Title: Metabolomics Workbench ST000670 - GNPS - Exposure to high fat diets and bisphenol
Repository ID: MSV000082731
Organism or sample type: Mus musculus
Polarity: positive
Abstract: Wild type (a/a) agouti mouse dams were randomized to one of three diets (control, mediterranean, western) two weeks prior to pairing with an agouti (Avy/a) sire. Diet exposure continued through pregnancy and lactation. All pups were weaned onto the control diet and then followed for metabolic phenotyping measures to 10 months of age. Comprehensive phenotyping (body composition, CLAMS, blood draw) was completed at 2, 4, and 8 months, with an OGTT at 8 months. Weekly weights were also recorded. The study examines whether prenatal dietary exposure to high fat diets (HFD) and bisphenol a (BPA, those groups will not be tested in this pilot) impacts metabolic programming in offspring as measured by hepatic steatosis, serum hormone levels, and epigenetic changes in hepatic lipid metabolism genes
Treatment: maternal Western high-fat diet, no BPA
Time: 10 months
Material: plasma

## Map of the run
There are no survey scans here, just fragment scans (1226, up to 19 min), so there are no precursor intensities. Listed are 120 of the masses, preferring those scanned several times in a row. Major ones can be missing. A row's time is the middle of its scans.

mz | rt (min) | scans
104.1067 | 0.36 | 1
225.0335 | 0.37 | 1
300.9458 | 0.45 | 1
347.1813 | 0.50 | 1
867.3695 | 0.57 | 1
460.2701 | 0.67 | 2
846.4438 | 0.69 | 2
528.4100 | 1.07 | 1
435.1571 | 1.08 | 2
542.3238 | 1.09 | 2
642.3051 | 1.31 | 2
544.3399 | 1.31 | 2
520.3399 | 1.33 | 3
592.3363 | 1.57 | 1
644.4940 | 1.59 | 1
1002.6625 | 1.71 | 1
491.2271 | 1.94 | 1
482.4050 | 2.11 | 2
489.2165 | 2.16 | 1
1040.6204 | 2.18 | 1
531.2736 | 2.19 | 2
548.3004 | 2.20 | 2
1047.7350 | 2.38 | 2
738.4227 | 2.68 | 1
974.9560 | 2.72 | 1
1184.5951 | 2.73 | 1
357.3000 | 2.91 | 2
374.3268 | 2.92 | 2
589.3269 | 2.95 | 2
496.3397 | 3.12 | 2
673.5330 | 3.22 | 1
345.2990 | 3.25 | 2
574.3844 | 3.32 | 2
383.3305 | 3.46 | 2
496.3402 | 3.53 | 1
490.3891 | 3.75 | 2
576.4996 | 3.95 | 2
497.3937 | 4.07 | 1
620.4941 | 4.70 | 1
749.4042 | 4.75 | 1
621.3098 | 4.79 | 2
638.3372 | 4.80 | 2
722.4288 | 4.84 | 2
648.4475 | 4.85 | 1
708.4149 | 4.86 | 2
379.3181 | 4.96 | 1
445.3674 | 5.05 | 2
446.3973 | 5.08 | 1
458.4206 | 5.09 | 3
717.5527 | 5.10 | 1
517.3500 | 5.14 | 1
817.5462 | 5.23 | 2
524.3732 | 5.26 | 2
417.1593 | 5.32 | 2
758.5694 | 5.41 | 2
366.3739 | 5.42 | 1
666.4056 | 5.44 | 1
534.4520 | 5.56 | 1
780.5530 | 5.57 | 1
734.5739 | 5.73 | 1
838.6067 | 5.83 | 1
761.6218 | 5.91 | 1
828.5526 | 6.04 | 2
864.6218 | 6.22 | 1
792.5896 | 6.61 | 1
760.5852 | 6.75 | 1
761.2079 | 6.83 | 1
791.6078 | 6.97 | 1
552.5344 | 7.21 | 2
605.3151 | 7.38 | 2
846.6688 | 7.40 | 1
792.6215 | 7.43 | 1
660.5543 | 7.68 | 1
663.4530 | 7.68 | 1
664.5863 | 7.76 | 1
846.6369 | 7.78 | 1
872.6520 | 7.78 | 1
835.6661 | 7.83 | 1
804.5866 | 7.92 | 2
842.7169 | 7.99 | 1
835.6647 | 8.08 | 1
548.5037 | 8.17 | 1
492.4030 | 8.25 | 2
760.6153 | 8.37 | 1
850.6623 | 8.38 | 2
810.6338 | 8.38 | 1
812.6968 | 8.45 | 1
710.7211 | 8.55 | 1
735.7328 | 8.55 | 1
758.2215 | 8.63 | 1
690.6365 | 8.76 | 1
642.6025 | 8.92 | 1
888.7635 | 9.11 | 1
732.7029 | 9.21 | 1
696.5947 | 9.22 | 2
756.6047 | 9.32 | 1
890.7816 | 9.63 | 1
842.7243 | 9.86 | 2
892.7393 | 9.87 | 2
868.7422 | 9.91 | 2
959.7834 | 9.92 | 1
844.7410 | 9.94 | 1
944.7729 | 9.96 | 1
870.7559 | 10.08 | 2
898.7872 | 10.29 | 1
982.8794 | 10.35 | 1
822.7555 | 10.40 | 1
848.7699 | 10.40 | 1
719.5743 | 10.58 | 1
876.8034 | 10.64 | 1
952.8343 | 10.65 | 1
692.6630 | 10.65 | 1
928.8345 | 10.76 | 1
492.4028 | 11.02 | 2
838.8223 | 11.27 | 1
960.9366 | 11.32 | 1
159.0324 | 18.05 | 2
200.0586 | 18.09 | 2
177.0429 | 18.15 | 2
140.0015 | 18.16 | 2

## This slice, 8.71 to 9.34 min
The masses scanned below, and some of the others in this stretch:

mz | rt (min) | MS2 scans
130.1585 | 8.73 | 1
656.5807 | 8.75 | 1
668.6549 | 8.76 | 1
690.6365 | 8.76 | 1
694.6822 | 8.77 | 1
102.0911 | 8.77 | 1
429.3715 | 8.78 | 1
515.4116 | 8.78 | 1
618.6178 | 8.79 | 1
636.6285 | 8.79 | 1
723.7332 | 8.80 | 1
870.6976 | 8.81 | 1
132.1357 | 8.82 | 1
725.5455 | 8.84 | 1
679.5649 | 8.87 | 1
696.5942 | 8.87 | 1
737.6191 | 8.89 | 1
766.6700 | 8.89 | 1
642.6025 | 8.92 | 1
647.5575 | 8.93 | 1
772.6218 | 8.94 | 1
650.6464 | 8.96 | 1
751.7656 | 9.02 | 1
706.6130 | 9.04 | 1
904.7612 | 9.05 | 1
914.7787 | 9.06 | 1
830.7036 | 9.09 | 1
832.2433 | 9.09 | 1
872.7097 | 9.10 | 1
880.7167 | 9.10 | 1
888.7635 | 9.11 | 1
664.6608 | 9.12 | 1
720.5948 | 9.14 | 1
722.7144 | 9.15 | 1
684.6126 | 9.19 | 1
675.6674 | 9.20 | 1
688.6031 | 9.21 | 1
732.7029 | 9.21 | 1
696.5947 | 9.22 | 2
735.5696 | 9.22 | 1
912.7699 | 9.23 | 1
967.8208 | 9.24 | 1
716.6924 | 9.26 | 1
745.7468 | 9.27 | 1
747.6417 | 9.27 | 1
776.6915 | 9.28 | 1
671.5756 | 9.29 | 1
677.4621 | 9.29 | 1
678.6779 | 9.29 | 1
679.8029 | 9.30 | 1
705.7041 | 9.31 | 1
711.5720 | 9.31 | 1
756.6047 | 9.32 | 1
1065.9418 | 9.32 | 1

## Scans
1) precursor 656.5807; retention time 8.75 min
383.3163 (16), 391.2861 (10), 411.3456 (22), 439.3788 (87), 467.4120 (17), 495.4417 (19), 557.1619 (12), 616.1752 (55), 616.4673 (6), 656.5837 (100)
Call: Level 3: TG 36:0 | C39H74O6 | [M+NH4]+.
Peak formulas, by exact mass: 383.3163: C23H43O4+; 411.3456: C25H47O4+; 439.3788: C27H51O4+; 467.4120: C29H55O4+; 495.4417: C31H59O4+; 656.5837: C39H78NO6+ (precursor)

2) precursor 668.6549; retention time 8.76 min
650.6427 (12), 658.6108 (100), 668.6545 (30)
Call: Composition C42H86NO4+; not identified further. Much of the strong signal is not assigned to this ion.

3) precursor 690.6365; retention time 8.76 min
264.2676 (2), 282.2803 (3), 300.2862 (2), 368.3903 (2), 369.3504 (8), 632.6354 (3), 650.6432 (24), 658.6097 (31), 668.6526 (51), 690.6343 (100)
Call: Composition C42H85NNaO4+; not identified further. Estimated probability 0.97. Class: Sphingolipids. This ion alone may not settle the call.
Peak formulas, by exact mass: 282.2803: C18H36NO+; 650.6432: C42H84NO3+; 658.6097: C41H81NNaO3+; 690.6343: C42H85NNaO4+ (precursor)

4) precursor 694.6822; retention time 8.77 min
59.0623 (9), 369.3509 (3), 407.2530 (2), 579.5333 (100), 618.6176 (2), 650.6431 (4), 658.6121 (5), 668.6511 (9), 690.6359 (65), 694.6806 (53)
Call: Reads as inorganic or metal-containing ion. Estimated probability 0.80.

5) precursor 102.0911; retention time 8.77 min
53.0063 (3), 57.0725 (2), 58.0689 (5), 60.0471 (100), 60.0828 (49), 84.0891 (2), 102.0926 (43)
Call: Best ion formula, uncertain: C5H12NO+.

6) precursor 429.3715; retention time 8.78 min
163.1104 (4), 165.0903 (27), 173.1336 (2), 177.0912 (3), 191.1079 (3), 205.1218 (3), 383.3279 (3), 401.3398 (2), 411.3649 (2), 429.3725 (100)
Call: Composition C29H49O2+; not identified further. This scan alone may not settle the call. Estimated probability 0.96.
Peak formulas, by exact mass: 165.0903: C10H13O2+; 173.1336: C13H17+; 177.0912: C11H13O2+; 191.1079: C12H15O2+; 205.1218: C13H17O2+; 401.3398: C27H45O2+; 411.3649: C29H47O+; 429.3725: C29H49O2+ (precursor)

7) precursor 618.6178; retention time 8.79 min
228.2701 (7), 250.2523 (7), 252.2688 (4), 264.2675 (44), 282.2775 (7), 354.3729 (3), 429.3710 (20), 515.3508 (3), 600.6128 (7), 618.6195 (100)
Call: Best ion formula, uncertain: C41H80NO2+. Estimated probability 0.81.
Peak formulas, by exact mass: 228.2701: C15H34N+; 250.2523: C17H32N+; 252.2688: C17H34N+; 264.2675: C18H34N+; 282.2775: C18H36NO+; 354.3729: C23H48NO+; 600.6128: C41H78NO+; 618.6195: C41H80NO2+ (precursor)

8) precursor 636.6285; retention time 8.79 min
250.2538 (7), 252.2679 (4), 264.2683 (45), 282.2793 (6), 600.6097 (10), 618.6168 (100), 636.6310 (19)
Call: Fragments are those of a ceramide. Mass fits Cer 18:1;O2/23:0, C41H81NO3, as [M+H]+. Double-bond positions are not determined.
Peak formulas, by exact mass: 250.2538: C17H32N+; 264.2683: C18H34N+; 282.2793: C18H36NO+; 600.6097: C41H78NO+; 618.6168: C41H80NO2+; 636.6310: C41H82NO3+ (precursor)

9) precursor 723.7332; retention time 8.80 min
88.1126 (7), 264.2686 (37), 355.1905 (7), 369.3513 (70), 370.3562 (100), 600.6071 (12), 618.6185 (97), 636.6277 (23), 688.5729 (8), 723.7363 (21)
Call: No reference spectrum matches. Candidate ion formulas, none certain: C46H95N2O3+, score 0.15. Small ions: 88.1126 C5H14N+.

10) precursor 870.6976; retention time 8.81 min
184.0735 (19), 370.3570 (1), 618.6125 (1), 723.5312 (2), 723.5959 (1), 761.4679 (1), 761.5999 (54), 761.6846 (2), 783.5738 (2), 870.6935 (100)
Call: Best ion formula, uncertain: C50H97NO8P+.

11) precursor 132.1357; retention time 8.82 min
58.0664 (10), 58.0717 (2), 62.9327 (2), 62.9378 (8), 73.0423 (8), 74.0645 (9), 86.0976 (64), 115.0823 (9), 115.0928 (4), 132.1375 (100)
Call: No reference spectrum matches. No confident formula.

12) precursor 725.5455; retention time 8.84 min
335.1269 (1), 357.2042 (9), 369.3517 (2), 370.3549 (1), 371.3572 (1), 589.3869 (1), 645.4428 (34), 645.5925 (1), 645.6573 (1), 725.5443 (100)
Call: Best ion formula, uncertain: C47H74NaO4+. This scan alone may not settle the call.

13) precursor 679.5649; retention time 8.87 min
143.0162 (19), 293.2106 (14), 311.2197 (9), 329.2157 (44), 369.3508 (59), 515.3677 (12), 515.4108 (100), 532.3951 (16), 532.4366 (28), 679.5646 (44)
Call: Best ion formula, uncertain: C45H75O4+. This ion alone may not settle the call. Estimated probability 0.67.
Peak formulas, by exact mass: 293.2106: C18H29O3+; 311.2197: C18H31O4+; 369.3508: C27H45+; 515.4108: C33H55O4+; 679.5646: C45H75O4+ (precursor)

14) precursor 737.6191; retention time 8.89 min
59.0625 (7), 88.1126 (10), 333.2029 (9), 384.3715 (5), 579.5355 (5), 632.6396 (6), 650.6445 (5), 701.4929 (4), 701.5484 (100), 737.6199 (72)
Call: Composition C47H81N2O4+; not identified further. This ion alone may not settle the call.

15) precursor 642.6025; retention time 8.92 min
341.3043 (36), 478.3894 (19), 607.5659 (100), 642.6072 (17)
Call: DG 18:0_18:0, C39H76O5, [M+NH4]+; diacylglycerol by its class-specific fragments. The spectrum gives chain length, not branching or attachment site.
Peak formulas, by exact mass: 341.3043: C21H41O3+; 607.5659: C39H75O4+; 642.6072: C39H80NO5+ (precursor)

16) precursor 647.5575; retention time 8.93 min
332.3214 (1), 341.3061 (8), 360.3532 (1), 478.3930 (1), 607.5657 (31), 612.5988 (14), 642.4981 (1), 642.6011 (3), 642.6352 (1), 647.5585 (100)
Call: Elutes with scan 15, and together they fit one molecule, C39H76O5, as [M+NH4]+ there and [M+Na]+ here. The ion is then C39H76NaO5+.
Peak formulas, by exact mass: 341.3061: C21H41O3+; 647.5585: C39H76NaO5+ (precursor)

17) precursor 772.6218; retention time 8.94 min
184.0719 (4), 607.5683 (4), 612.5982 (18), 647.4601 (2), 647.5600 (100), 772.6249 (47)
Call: Best ion formula, uncertain: C44H87NO7P+.

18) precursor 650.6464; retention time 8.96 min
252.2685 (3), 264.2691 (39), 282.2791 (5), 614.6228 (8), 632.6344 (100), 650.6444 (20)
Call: [M+H]+ of Cer 18:1;O2/24:0, C42H83NO3 (rule-based lipid annotation). Double-bond positions are not determined.
Peak formulas, by exact mass: 264.2691: C18H34N+; 282.2791: C18H36NO+; 614.6228: C42H80NO+; 632.6344: C42H82NO2+; 650.6444: C42H84NO3+ (precursor)

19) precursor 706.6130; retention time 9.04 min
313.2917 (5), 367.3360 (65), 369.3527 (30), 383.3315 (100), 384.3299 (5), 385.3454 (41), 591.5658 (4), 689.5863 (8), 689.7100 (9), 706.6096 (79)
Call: Ion C47H80NO3+, likely [M+NH4]+ of C47H76O3; structure open. Estimated probability 0.94. Class: Steroids and steroid derivatives.
Peak formulas, by exact mass: 313.2917: C23H37+; 367.3360: C27H43+; 369.3527: C27H45+; 383.3315: C27H43O+; 385.3454: C27H45O+; 689.5863: C47H77O3+; 706.6096: C47H80NO3+ (precursor)
Chance of each structure for C47H76O3 [M+NH4]+: CCCCCC=CCC=CCC=CCC=CCCCC(=O)OC1CC(O)CC2=CCC3C4CCC(C(C)CCCC(C)C)C4(C)CCC3C21C, p=0.24; CCCCCC=CCC=CCC=CCC=CCCCC(=O)OOC1CCC2(C)C(=CCC3C2CCC2(C)C(C(C)CCCC(C)C)CCC32)C1, p=0.09; none of these, p=0.67

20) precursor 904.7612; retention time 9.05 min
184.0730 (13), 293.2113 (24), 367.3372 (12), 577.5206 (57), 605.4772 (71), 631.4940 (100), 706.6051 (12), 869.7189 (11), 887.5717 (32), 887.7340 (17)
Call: Best ion formula, uncertain: C55H102NO8+.
Peak formulas, by exact mass: 293.2113: C18H29O3+; 367.3372: C27H43+; 577.5206: C37H69O4+; 605.4772: C37H65O6+; 631.4940: C39H67O6+; 869.7189: C55H97O7+; 887.7340: C55H99O8+

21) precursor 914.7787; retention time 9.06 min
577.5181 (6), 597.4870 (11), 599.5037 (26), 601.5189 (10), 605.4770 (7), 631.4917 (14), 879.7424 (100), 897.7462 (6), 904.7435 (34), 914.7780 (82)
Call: Best ion formula, uncertain: C57H104NO7+.
Peak formulas, by exact mass: 577.5181: C37H69O4+; 597.4870: C39H65O4+; 599.5037: C39H67O4+; 601.5189: C39H69O4+; 605.4770: C37H65O6+; 631.4917: C39H67O6+; 879.7424: C57H99O6+; 914.7780: C57H104NO7+ (precursor)

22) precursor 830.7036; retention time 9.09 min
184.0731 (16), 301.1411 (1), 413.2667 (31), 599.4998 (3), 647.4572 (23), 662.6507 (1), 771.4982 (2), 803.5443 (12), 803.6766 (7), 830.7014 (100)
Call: ether phosphatidylcholine; PC O-40:1; C48H96NO7P; [M+H]+. Sum composition; the individual chains are not resolved.
Peak formulas, by exact mass: 184.0731: C5H15NO4P+; 830.7014: C48H97NO7P+ (precursor)

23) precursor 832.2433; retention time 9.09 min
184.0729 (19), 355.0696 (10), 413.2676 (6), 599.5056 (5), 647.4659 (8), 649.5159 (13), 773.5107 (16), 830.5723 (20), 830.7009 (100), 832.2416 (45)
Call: Reads as siloxane background ion. This scan alone may not settle the call. Estimated probability 0.93.

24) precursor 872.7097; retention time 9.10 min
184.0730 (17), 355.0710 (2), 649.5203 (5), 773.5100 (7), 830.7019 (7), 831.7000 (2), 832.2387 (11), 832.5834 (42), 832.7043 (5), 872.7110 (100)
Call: Best ion formula, uncertain: C50H99NO8P+.

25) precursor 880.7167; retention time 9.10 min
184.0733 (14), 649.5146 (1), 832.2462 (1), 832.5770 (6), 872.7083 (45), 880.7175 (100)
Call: Best ion formula, uncertain: C52H99NO7P+.

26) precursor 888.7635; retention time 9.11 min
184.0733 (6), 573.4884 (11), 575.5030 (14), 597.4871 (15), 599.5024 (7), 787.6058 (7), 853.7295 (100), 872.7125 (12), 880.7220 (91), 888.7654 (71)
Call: Best ion formula, uncertain: C55H102NO7+.
Peak formulas, by exact mass: 573.4884: C37H65O4+; 575.5030: C37H67O4+; 599.5024: C39H67O4+; 853.7295: C55H97O6+; 888.7654: C55H102NO7+ (precursor)

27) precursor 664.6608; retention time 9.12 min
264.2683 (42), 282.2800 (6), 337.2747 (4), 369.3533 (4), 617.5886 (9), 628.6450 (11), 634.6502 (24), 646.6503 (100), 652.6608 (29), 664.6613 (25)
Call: ceramide; Cer 18:1;O2/25:0; C43H85NO3; [M+H]+. Double-bond positions are not determined.
Peak formulas, by exact mass: 264.2683: C18H34N+; 282.2800: C18H36NO+; 337.2747: C21H37O3+; 634.6502: C42H84NO2+; 646.6503: C43H84NO2+; 664.6613: C43H86NO3+ (precursor)

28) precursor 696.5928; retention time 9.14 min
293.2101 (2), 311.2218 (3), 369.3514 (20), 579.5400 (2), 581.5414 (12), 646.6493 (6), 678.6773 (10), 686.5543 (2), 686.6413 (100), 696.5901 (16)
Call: Best ion formula, uncertain: C45H78NO4+. This scan alone may not settle the call. Much of the strong signal is not assigned to this ion.

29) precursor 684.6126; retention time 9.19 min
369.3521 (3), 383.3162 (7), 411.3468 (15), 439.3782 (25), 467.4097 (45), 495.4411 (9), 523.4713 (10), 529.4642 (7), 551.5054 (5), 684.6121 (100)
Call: Level 3: TG 38:0 | C41H78O6 | [M+NH4]+.
Peak formulas, by exact mass: 369.3521: C27H45+; 383.3162: C23H43O4+; 411.3468: C25H47O4+; 439.3782: C27H51O4+; 467.4097: C29H55O4+; 495.4411: C31H59O4+; 523.4713: C33H63O4+; 551.5054: C35H67O4+; 684.6121: C41H82NO6+ (precursor)

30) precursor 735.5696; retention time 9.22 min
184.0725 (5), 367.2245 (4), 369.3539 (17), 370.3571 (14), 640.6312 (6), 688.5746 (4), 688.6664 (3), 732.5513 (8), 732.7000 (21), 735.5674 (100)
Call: Best ion formula, uncertain: C49H76NaO3+. This ion alone may not settle the call.

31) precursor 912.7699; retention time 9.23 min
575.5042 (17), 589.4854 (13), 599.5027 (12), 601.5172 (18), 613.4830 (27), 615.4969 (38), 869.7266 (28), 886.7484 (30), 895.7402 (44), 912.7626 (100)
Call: Composition C57H102NO7+; not identified further. Estimated probability 0.93. Class: Glycerolipids.
Peak formulas, by exact mass: 575.5042: C37H67O4+; 589.4854: C37H65O5+; 599.5027: C39H67O4+; 601.5172: C39H69O4+; 613.4830: C39H65O5+; 615.4969: C39H67O5+; 869.7266: C55H97O7+; 886.7484: C55H100NO7+; 895.7402: C57H99O7+; 912.7626: C57H102NO7+ (precursor)

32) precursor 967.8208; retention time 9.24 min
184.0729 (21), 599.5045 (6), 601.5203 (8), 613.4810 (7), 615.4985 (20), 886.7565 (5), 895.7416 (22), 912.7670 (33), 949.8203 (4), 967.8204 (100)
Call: Best ion formula, uncertain: C57H112N2O7P+.
Peak formulas, by exact mass: 184.0729: C5H15NO4P+; 895.7416: C53H102NO7P+•; 967.8204: C57H112N2O7P+ (precursor)

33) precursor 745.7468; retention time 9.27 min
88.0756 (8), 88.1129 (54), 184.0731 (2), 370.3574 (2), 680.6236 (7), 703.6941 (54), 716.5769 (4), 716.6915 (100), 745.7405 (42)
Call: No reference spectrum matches. No confident formula. Small ions: 88.1129 C5H14N+, 88.0756 C4H10NO+.

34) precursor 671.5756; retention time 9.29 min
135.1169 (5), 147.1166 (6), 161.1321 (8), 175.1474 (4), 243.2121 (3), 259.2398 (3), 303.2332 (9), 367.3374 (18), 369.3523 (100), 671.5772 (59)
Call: Probably CE 20:5, C47H74O2, as [M+H]+. Estimated probability 0.74.
Peak formulas, by exact mass: 135.1169: C10H15+; 147.1166: C11H15+; 161.1321: C12H17+; 303.2332: C20H31O2+; 367.3374: C27H43+; 369.3523: C27H45+; 671.5772: C47H75O2+ (precursor)

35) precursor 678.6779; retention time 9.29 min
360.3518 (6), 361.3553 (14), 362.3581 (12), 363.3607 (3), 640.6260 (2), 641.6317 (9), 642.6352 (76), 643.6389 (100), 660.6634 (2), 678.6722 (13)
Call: Best ion formula, uncertain: C44H88NO3+. Estimated probability 0.65.
Peak formulas, by exact mass: 642.6352: C44H82O2+•; 643.6389: C44H83O2+; 678.6722: C44H88NO3+ (precursor)

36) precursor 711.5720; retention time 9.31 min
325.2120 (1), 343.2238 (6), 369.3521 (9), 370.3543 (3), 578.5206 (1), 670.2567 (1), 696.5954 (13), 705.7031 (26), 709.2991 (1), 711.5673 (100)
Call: Best ion formula, uncertain: C47H76NaO3+. This scan alone may not settle the call.

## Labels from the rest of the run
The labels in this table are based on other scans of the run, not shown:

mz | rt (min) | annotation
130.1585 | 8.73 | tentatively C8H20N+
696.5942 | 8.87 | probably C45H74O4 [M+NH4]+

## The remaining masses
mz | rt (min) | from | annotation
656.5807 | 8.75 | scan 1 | TG 36:0, C39H74O6 [M+NH4]+
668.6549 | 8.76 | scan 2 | probably C42H86NO4+ (the spectrum may be mixed)
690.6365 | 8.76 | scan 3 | probably C42H85NNaO4+
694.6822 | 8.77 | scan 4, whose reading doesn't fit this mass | unassigned
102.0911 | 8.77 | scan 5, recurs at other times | tentatively C5H12NO+ (perhaps background, or a peak's tail)
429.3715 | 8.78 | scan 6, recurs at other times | probably C29H49O2+ (perhaps background, or a peak's tail)
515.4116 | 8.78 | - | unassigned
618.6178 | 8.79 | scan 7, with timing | probably [M+H-H2O]+ of the molecule that gives 636.6285 (Cer 18:1;O2/23:0)
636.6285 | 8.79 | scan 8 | Cer 18:1;O2/23:0, C41H81NO3 [M+H]+
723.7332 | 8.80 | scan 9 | unassigned
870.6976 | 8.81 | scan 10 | tentatively C50H97NO8P+
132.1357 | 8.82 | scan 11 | unassigned
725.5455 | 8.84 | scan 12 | tentatively C47H74NaO4+
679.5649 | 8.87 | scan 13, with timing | probably [M+H]+ of the molecule that gives 696.5942 (C45H74O4)
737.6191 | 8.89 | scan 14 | probably C47H81N2O4+
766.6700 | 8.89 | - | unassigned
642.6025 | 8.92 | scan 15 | DG 18:0_18:0, C39H76O5 [M+NH4]+
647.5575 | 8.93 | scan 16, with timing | probably [M+Na]+ of the molecule that gives 642.6025 (DG 18:0_18:0)
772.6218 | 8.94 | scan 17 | tentatively C44H87NO7P+
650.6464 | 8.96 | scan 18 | Cer 18:1;O2/24:0, C42H83NO3 [M+H]+
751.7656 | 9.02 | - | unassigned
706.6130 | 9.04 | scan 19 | probably C47H76O3 [M+NH4]+
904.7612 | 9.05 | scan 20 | tentatively C55H102NO8+
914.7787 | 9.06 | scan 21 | tentatively C57H104NO7+
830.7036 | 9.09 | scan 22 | PC O-40:1, C48H96NO7P [M+H]+
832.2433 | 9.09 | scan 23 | probably a siloxane background ion
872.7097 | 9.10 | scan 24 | tentatively C50H99NO8P+
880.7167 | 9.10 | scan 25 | tentatively C52H99NO7P+
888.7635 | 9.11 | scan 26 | tentatively C55H102NO7+
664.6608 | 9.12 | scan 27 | Cer 18:1;O2/25:0, C43H85NO3 [M+H]+
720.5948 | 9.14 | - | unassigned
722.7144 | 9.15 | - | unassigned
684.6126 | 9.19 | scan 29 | TG 38:0, C41H78O6 [M+NH4]+
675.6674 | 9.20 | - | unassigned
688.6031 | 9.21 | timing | probably [M+NH4]+ of the molecule that gives 671.5756 (likely CE 20:5)
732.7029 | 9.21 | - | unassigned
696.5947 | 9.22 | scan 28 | tentatively C45H78NO4+ (the spectrum may be mixed)
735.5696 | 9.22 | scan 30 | tentatively C49H76NaO3+
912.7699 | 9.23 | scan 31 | C57H102NO7+
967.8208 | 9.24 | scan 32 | tentatively C57H112N2O7P+
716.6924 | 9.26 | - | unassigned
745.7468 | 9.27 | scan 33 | unassigned
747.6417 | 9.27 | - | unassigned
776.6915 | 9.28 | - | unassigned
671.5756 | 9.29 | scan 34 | likely CE 20:5, C47H74O2 [M+H]+
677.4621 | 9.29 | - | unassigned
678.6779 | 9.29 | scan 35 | tentatively C44H88NO3+
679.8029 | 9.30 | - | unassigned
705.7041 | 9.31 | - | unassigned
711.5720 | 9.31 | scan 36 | tentatively C47H76NaO3+
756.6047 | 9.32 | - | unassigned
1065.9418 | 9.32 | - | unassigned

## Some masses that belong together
- At 8.79 min, 2 masses probably come from one molecule, Cer 18:1;O2/23:0 (C41H81NO3): 636.6285 [M+H]+ and 618.6178 [M+H-H2O]+.
- At 8.87 min, 2 masses probably come from one molecule, C45H74O4: 696.5942 [M+NH4]+ and 679.5649 [M+H]+.
- At 8.92 min, 2 masses probably come from one molecule, DG 18:0_18:0 (C39H76O5): 642.6025 [M+NH4]+ and 647.5575 [M+Na]+.
- At 9.29 min, 2 masses probably come from one molecule, likely CE 20:5 (C47H74O2): 671.5756 [M+H]+ and 688.6031 [M+NH4]+.